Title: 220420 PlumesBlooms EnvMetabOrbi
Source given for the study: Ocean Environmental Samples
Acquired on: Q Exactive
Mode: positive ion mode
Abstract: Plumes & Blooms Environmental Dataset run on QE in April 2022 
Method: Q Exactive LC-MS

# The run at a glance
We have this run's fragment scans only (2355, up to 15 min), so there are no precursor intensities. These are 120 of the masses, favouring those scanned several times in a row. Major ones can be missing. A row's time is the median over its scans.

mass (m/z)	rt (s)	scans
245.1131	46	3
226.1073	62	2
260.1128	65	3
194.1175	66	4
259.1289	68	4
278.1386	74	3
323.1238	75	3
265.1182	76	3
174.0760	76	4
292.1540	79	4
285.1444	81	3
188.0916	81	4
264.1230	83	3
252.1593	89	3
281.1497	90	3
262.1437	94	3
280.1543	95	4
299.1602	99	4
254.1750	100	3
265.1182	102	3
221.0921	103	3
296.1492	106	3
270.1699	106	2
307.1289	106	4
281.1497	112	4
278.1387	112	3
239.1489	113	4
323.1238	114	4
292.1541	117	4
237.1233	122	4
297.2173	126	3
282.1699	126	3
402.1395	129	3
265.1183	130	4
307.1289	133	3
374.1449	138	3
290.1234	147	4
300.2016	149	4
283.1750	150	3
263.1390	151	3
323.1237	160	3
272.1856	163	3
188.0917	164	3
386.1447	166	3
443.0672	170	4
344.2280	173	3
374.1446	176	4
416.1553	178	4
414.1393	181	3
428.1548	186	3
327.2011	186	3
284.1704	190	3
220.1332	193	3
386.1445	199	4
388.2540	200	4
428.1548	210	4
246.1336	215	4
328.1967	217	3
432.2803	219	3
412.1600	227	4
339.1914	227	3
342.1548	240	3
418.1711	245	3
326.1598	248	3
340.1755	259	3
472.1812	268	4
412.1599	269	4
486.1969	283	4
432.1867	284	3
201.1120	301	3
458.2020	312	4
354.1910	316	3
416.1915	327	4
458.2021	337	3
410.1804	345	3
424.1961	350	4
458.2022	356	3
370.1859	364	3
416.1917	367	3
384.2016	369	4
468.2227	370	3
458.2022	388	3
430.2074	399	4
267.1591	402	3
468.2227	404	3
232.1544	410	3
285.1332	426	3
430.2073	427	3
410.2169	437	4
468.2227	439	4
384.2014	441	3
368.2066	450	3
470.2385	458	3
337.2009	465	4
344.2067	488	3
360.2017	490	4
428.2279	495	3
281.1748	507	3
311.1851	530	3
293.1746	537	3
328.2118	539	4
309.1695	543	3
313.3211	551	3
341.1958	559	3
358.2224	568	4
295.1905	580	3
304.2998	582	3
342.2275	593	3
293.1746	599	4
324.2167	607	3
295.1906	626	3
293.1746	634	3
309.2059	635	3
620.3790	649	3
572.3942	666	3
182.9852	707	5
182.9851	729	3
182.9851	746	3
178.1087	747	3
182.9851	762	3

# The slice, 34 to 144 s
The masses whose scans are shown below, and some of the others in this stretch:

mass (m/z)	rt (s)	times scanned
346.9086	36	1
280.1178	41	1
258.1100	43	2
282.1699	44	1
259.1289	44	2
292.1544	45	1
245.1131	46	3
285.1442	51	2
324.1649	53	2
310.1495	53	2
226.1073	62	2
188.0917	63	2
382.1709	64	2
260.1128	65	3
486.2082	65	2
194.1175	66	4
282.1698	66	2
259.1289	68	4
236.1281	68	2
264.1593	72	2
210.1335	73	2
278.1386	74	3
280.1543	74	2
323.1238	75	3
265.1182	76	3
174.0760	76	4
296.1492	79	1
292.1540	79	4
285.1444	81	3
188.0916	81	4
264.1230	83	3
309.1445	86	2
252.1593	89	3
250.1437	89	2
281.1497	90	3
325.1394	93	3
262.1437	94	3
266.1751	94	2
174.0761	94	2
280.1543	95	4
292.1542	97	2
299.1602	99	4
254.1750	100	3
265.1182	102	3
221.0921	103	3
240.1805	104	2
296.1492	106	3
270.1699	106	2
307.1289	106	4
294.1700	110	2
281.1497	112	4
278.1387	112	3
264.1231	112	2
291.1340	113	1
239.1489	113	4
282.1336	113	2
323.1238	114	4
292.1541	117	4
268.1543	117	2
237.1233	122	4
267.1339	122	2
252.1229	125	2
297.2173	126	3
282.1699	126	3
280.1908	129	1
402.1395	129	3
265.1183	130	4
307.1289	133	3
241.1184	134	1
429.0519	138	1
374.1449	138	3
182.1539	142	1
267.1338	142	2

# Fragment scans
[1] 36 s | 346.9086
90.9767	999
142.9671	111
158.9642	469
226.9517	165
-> Likely inorganic or metal-containing ion.

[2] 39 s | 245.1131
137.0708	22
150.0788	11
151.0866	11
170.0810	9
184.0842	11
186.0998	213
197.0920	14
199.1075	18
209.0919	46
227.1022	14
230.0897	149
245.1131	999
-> Likely Palythine, COC1=C(NCC(=O)O)CC(O)(CO)CC1=N (C10H16N2O5, [M+H]+).
Annotated peaks: 137.0708 C7H9N2O+ | 151.0866 C8H11N2O+ loss of C2H6O4 | 170.0810 C8H12NO3+ loss of C2H5NO2 | 197.0920 C9H13N2O3+ loss of CH4O2 | 199.1075 C9H15N2O3+ loss of CH2O2 | 209.0919 C10H13N2O3+ loss of 2 H2O | 227.1022 C10H15N2O4+ loss of H2O | 230.0897 C9H14N2O5+• | 245.1131 C10H17N2O5+ (precursor)
Chance of each structure for C10H16N2O5 [M+H]+: 79% Palythine, COC1=C(NCC(=O)O)CC(O)(CO)CC1=N | 21% not listed

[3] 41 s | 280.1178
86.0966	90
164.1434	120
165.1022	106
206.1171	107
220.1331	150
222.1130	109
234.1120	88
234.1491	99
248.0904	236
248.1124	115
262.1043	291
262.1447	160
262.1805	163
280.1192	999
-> Tentative composition C14H18NO5+.
Annotated peaks: 86.0966 C5H12N+ | 164.1434 C11H18N+ | 206.1171 C12H16NO2+ loss of C2H2O3 | 222.1130 C12H16NO3+ loss of C2H2O2 | 234.1120 C13H16NO3+ loss of CH2O2 | 280.1192 C14H18NO5+ (precursor)

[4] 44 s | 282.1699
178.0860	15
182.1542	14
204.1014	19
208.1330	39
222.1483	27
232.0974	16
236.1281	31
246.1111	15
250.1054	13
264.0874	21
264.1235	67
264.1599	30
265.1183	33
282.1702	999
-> C15H24NO4+; most likely C15H23NO4 as [M+H]+. No structure assigned.
Annotated peaks: 178.0860 C10H12NO2+ | 182.1542 C11H20NO+ | 204.1014 C12H14NO2+ | 208.1330 C12H18NO2+ loss of C3H6O2 | 222.1483 C13H20NO2+ loss of C2H4O2 | 236.1281 C13H18NO3+ loss of C2H6O | 264.1599 C15H22NO3+ loss of H2O | 282.1702 C15H24NO4+ (precursor)

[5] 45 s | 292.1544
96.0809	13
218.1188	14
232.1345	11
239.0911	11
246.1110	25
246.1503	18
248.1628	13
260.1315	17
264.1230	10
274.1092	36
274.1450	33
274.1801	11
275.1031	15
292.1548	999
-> C16H22NO4+; most likely C16H21NO4 as [M+H]+. No structure assigned.

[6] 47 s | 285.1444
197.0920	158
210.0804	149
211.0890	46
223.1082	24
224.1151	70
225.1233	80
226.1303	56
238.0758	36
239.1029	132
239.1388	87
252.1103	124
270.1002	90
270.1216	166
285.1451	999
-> Likely Palythene, CC=CNC1=C(OC)C(=NCC(=O)O)CC(O)(CO)C1 (C13H20N2O5, [M+H]+).
Annotated peaks: 197.0920 C9H13N2O3+ loss of C4H8O2 | 223.1082 C11H15N2O3+ loss of C2H6O2 | 224.1151 C11H16N2O3+• | 225.1233 C11H17N2O3+ loss of C2H4O2 | 226.1303 C11H18N2O3+• | 239.1029 C11H15N2O4+ loss of C2H6O | 239.1388 C12H19N2O3+ loss of CH2O2 | 252.1103 C12H16N2O4+• | 270.1216 C12H18N2O5+• | 285.1451 C13H21N2O5+ (precursor)
Chance of each structure for C13H20N2O5 [M+H]+: 72% Palythene, CC=CNC1=C(OC)C(=NCC(=O)O)CC(O)(CO)C1 | 28% not listed

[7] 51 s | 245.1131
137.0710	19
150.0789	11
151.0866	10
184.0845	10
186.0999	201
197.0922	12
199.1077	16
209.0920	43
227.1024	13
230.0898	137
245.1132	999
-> Likely Palythine, COC1=C(NCC(=O)O)CC(O)(CO)CC1=N (C10H16N2O5, [M+H]+). Class: Carboxylic acids and derivatives.
Annotated peaks: 137.0710 C7H9N2O+ | 151.0866 C8H11N2O+ loss of C2H6O4 | 197.0922 C9H13N2O3+ loss of CH4O2 | 199.1077 C9H15N2O3+ loss of CH2O2 | 209.0920 C10H13N2O3+ loss of 2 H2O | 227.1024 C10H15N2O4+ loss of H2O | 230.0898 C9H14N2O5+• | 245.1132 C10H17N2O5+ (precursor)
Chance of each structure for C10H16N2O5 [M+H]+: 79% Palythine, COC1=C(NCC(=O)O)CC(O)(CO)CC1=N | 21% not listed

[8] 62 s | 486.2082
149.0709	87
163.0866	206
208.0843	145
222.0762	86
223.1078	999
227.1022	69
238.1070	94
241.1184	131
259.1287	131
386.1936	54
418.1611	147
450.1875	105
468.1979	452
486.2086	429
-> Tentative composition C21H32N3O10+.
Annotated peaks: 149.0709 C8H9N2O+ | 163.0866 C9H11N2O+ | 208.0843 C10H12N2O3+• | 222.0762 C11H12NO4+ | 223.1078 C11H15N2O3+ | 227.1022 C10H15N2O4+ | 238.1070 C12H16NO4+ | 241.1184 C11H17N2O4+ | 259.1287 C11H19N2O5+ | 418.1611 C20H24N3O7+ | 450.1875 C21H28N3O8+ loss of 2 H2O | 468.1979 C21H30N3O9+ loss of H2O | 486.2086 C21H32N3O10+ (precursor)

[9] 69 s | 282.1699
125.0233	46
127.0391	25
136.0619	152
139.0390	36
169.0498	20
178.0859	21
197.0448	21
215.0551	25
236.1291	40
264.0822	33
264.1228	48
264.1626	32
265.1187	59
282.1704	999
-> Tentative composition C15H24NO4+.

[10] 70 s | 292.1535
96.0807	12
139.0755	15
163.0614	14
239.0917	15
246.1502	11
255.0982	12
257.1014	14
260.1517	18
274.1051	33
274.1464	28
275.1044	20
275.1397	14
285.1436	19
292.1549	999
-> Ion formula C16H22NO4+; adduct and structure open. A better scan would help confirm this.

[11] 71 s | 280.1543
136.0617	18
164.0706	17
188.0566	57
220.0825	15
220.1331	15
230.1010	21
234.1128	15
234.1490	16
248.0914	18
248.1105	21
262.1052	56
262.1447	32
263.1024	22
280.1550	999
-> Tentative composition C15H22NO4+.

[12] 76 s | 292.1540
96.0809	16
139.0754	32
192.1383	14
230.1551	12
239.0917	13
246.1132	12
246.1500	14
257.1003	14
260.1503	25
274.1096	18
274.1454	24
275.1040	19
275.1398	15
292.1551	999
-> Tentative composition C16H22NO4+.
Annotated peaks: 96.0809 C6H10N+ | 139.0754 C8H11O2+ | 192.1383 C12H18NO+ | 246.1132 C14H16NO3+ loss of C2H6O | 292.1551 C16H22NO4+ (precursor)
Chance of each structure for C16H21NO4 [M+H]+: 18% 4-cyano-4-(3,4-dimethoxyphenyl)-5-methylhexanoic acid, COc1ccc(C(C#N)(CCC(=O)O)C(C)C)cc1OC | 82% not listed

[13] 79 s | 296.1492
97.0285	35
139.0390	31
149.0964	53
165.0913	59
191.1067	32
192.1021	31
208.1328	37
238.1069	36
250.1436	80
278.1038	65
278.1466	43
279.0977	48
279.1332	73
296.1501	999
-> C15H22NO5+; most likely C15H21NO5 as [M+H]+. No structure assigned.
Annotated peaks: 97.0285 C5H5O2+ | 139.0390 C7H7O3+ | 149.0964 C10H13O+ | 165.0913 C10H13O2+ | 191.1067 C12H15O2+ | 192.1021 C11H14NO2+ | 208.1328 C12H18NO2+ loss of C3H4O3 | 238.1069 C12H16NO4+ loss of C3H6O | 250.1436 C14H20NO3+ loss of CH2O2 | 296.1501 C15H22NO5+ (precursor)

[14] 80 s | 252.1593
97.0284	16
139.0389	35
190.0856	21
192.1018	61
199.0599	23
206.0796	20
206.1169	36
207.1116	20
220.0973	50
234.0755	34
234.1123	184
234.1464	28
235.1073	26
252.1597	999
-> Tentative composition C14H22NO3+.

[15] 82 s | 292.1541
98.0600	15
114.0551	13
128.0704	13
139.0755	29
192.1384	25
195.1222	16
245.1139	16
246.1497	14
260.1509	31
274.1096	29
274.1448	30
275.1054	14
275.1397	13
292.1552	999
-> Tentative composition C16H22NO4+.
Annotated peaks: 98.0600 C5H8NO+ | 114.0551 C5H8NO2+ | 128.0704 C6H10NO2+ | 139.0755 C8H11O2+ | 192.1384 C12H18NO+ | 246.1497 C15H20NO2+ loss of CH2O2 | 274.1448 C16H20NO3+ loss of H2O | 292.1552 C16H22NO4+ (precursor)
Chance of each structure for C16H21NO4 [M+H]+: 20% 4-cyano-4-(3,4-dimethoxyphenyl)-5-methylhexanoic acid, COc1ccc(C(C#N)(CCC(=O)O)C(C)C)cc1OC | 80% not listed

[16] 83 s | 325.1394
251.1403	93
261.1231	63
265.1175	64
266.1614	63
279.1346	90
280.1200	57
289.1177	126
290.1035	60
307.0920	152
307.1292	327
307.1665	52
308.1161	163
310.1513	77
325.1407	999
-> C15H21N2O6+; most likely C15H20N2O6 as [M+H]+. No structure assigned.
Annotated peaks: 261.1231 C14H17N2O3+ loss of CH2O2 + H2O | 265.1175 C13H17N2O4+ loss of C2H4O2 | 279.1346 C14H19N2O4+ loss of CH2O2 | 289.1177 C15H17N2O4+ loss of 2 H2O | 307.1292 C15H19N2O5+ loss of H2O | 325.1407 C15H21N2O6+ (precursor)

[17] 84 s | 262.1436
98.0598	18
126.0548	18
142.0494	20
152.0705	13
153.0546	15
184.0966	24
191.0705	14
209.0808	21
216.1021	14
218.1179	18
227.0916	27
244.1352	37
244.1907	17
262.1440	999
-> Tentative composition C15H20NO3+.
Annotated peaks: 98.0598 C5H8NO+ | 126.0548 C6H8NO2+ | 142.0494 C6H8NO3+ | 152.0705 C8H10NO2+ | 153.0546 C8H9O3+ | 184.0966 C9H14NO3+ loss of C6H6 | 191.0705 C11H11O3+ loss of C4H9N | 216.1021 C13H14NO2+ loss of C2H6O | 218.1179 C13H16NO2+ loss of C2H4O | 262.1440 C15H20NO3+ (precursor)

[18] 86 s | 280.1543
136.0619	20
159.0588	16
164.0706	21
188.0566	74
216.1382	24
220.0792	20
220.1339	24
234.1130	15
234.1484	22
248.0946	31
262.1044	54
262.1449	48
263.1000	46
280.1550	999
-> Tentative composition C15H22NO4+. A better scan would help confirm this.

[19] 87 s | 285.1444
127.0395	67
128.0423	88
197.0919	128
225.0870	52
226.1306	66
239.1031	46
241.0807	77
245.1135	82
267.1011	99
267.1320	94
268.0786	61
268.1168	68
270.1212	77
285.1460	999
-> Tentatively Palythene, CC=CNC1=C(OC)C(=NCC(=O)O)CC(O)(CO)C1 or a related isomer (C13H20N2O5, [M+H]+).
Annotated peaks: 127.0395 C6H7O3+ | 197.0919 C9H13N2O3+ loss of C4H8O2 | 225.0870 C10H13N2O4+ loss of C3H8O | 226.1306 C11H18N2O3+• | 239.1031 C11H15N2O4+ loss of C2H6O | 245.1135 C10H17N2O5+ loss of C3H4 | 270.1212 C12H18N2O5+• | 285.1460 C13H21N2O5+ (precursor)
Chance of each structure for C13H20N2O5 [M+H]+: 27% Palythene, CC=CNC1=C(OC)C(=NCC(=O)O)CC(O)(CO)C1 | 73% not listed

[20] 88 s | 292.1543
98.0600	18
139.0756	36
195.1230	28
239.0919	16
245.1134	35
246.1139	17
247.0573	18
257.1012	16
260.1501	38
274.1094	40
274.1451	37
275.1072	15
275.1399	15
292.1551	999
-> Tentative composition C16H22NO4+.

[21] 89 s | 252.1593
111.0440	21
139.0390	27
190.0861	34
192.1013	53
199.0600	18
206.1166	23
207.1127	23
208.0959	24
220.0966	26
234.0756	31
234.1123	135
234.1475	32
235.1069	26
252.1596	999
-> Tentative composition C14H22NO3+.

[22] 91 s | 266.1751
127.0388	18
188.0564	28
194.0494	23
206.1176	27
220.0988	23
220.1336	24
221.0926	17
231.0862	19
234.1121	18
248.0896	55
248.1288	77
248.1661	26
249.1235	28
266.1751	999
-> Tentative composition C15H24NO3+. A better scan would help confirm this.

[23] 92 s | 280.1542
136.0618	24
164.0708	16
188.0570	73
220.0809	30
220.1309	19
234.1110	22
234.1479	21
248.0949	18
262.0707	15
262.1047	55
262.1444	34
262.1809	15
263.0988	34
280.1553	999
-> Ion formula C15H22NO4+; adduct and structure open. A better scan would help confirm this.

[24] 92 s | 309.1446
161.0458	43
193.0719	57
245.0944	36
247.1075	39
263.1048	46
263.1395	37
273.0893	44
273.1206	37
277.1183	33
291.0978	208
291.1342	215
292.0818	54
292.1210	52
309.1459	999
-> Ion formula C15H21N2O5+; adduct and structure open. A better scan would help confirm this.

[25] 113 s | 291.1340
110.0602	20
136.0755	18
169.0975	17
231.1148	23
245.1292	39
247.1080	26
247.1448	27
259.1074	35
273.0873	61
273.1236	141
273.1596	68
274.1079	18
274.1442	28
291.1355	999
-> Tentative composition C15H19N2O4+.
Annotated peaks: 110.0602 C6H8NO+ | 136.0755 C8H10NO+ | 169.0975 C8H13N2O2+ | 245.1292 C14H17N2O2+ loss of CH2O2 | 247.1080 C13H15N2O3+ loss of C2H4O | 247.1448 C14H19N2O2+ loss of CO2 | 259.1074 C14H15N2O3+ loss of CH4O | 273.1236 C15H17N2O3+ loss of H2O | 274.1079 C15H16NO4+ loss of NH3 | 291.1355 C15H19N2O4+ (precursor)

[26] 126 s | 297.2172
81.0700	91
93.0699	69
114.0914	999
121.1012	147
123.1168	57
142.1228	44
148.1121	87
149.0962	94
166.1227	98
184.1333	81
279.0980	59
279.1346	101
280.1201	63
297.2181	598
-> C16H29N2O3+ fits the precursor's mass; [M+H]+ of C16H28N2O3. Structure not assigned.
Annotated peaks: 81.0700 C6H9+ | 93.0699 C7H9+ | 114.0914 C6H12NO+ | 121.1012 C9H13+ | 123.1168 C9H15+ | 142.1228 C8H16NO+ | 148.1121 C10H14N+ | 149.0962 C10H13O+ | 166.1227 C10H16NO+ | 184.1333 C10H18NO2+ | 297.2181 C16H29N2O3+ (precursor)

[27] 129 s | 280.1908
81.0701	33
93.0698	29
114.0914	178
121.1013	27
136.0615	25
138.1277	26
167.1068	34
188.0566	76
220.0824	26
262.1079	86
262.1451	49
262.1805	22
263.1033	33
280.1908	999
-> Tentative composition C16H26NO3+. This spectrum alone may not be enough to confirm it.

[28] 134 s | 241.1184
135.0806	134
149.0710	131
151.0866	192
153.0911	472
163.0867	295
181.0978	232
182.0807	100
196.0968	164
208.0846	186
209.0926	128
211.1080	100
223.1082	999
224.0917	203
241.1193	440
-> C11H17N2O4+; most likely C11H16N2O4 as [M+H]+. No structure assigned.
Annotated peaks: 135.0806 C9H11O+ | 149.0710 C8H9N2O+ loss of C3H8O3 | 151.0866 C8H11N2O+ loss of C3H6O3 | 153.0911 C9H13O2+ loss of C2H4N2O2 | 163.0867 C9H11N2O+ loss of C2H6O3 | 181.0978 C9H13N2O2+ loss of C2H4O2 | 182.0807 C9H12NO3+ loss of C2H5NO | 196.0968 C10H14NO3+ loss of CH3NO | 208.0846 C10H12N2O3+• | 209.0926 C10H13N2O3+ loss of CH4O | 211.1080 C10H15N2O3+ loss of CH2O | 223.1082 C11H15N2O3+ loss of H2O | 224.0917 C11H14NO4+ loss of NH3 | 241.1193 C11H17N2O4+ (precursor)

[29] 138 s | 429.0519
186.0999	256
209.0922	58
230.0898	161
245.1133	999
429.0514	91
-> Tentative formulas, best first: C17H18ClN2O7S+, score 0.49.

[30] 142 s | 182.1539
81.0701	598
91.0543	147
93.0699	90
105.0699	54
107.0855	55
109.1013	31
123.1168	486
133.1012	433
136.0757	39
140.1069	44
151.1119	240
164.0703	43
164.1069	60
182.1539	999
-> Ion formula C11H20NO+; adduct and structure open.
Annotated peaks: 81.0701 C6H9+ | 91.0543 C7H7+ | 93.0699 C7H9+ loss of C4H11NO | 105.0699 C8H9+ | 107.0855 C8H11+ loss of C3H9NO | 109.1013 C8H13+ loss of C3H7NO | 123.1168 C9H15+ loss of C2H5NO | 133.1012 C10H13+ | 140.1069 C8H14NO+ loss of C3H6 | 151.1119 C10H15O+ loss of CH5N | 182.1539 C11H20NO+ (precursor)

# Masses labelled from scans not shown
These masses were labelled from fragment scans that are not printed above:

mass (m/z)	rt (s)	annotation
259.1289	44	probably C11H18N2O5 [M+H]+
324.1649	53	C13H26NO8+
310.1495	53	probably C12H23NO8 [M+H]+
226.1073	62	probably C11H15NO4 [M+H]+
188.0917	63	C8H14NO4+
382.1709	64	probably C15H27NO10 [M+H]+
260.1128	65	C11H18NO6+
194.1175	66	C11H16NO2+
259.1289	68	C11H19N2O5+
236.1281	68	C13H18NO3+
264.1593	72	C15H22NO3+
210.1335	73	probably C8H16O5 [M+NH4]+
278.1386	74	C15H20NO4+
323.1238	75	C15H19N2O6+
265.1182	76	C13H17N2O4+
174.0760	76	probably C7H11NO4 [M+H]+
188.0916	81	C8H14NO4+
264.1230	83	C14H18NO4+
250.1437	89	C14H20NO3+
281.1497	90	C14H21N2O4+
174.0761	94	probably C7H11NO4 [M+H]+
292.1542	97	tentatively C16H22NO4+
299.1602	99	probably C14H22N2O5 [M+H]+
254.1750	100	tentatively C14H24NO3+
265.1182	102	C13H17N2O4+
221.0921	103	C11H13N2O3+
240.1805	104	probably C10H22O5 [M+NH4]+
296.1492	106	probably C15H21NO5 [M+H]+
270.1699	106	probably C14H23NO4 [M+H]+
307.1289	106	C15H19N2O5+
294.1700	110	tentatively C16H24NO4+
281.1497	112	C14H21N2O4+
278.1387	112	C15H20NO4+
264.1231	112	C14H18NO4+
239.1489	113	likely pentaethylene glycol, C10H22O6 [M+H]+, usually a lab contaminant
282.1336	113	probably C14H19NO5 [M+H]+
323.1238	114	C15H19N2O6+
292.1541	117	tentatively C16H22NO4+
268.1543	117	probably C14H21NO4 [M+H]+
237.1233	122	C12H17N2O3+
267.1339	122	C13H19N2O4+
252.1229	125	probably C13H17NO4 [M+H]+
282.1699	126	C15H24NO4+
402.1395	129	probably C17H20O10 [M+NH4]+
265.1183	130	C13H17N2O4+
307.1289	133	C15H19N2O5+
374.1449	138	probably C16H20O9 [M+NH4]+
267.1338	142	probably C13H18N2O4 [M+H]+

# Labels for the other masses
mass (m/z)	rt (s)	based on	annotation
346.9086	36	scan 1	probably an inorganic or metal-containing ion
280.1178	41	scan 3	tentatively C14H18NO5+
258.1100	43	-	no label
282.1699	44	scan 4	probably C15H23NO4 [M+H]+
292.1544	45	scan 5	probably C16H21NO4 [M+H]+
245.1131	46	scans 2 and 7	likely Palythine, C10H16N2O5 [M+H]+
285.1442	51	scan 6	likely Palythene, C13H20N2O5 [M+H]+
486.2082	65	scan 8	tentatively C21H32N3O10+
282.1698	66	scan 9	tentatively C15H24NO4+
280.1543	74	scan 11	tentatively C15H22NO4+
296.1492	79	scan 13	probably C15H21NO5 [M+H]+
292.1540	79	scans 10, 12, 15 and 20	probably C16H22NO4+
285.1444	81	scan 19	tentatively Palythene or an isomer, C13H20N2O5 [M+H]+
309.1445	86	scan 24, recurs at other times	probably C15H21N2O5+ (perhaps background, or a peak's tail)
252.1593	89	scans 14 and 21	tentatively C14H22NO3+
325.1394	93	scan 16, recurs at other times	probably C15H20N2O6 [M+H]+ (perhaps background, or a peak's tail)
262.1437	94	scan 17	tentatively C15H20NO3+
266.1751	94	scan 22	tentatively C15H24NO3+
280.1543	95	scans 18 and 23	tentatively C15H22NO4+
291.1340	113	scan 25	tentatively C15H19N2O4+
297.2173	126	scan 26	probably C16H28N2O3 [M+H]+
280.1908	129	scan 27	tentatively C16H26NO3+
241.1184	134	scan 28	probably C11H16N2O4 [M+H]+
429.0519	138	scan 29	no label
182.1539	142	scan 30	C11H20NO+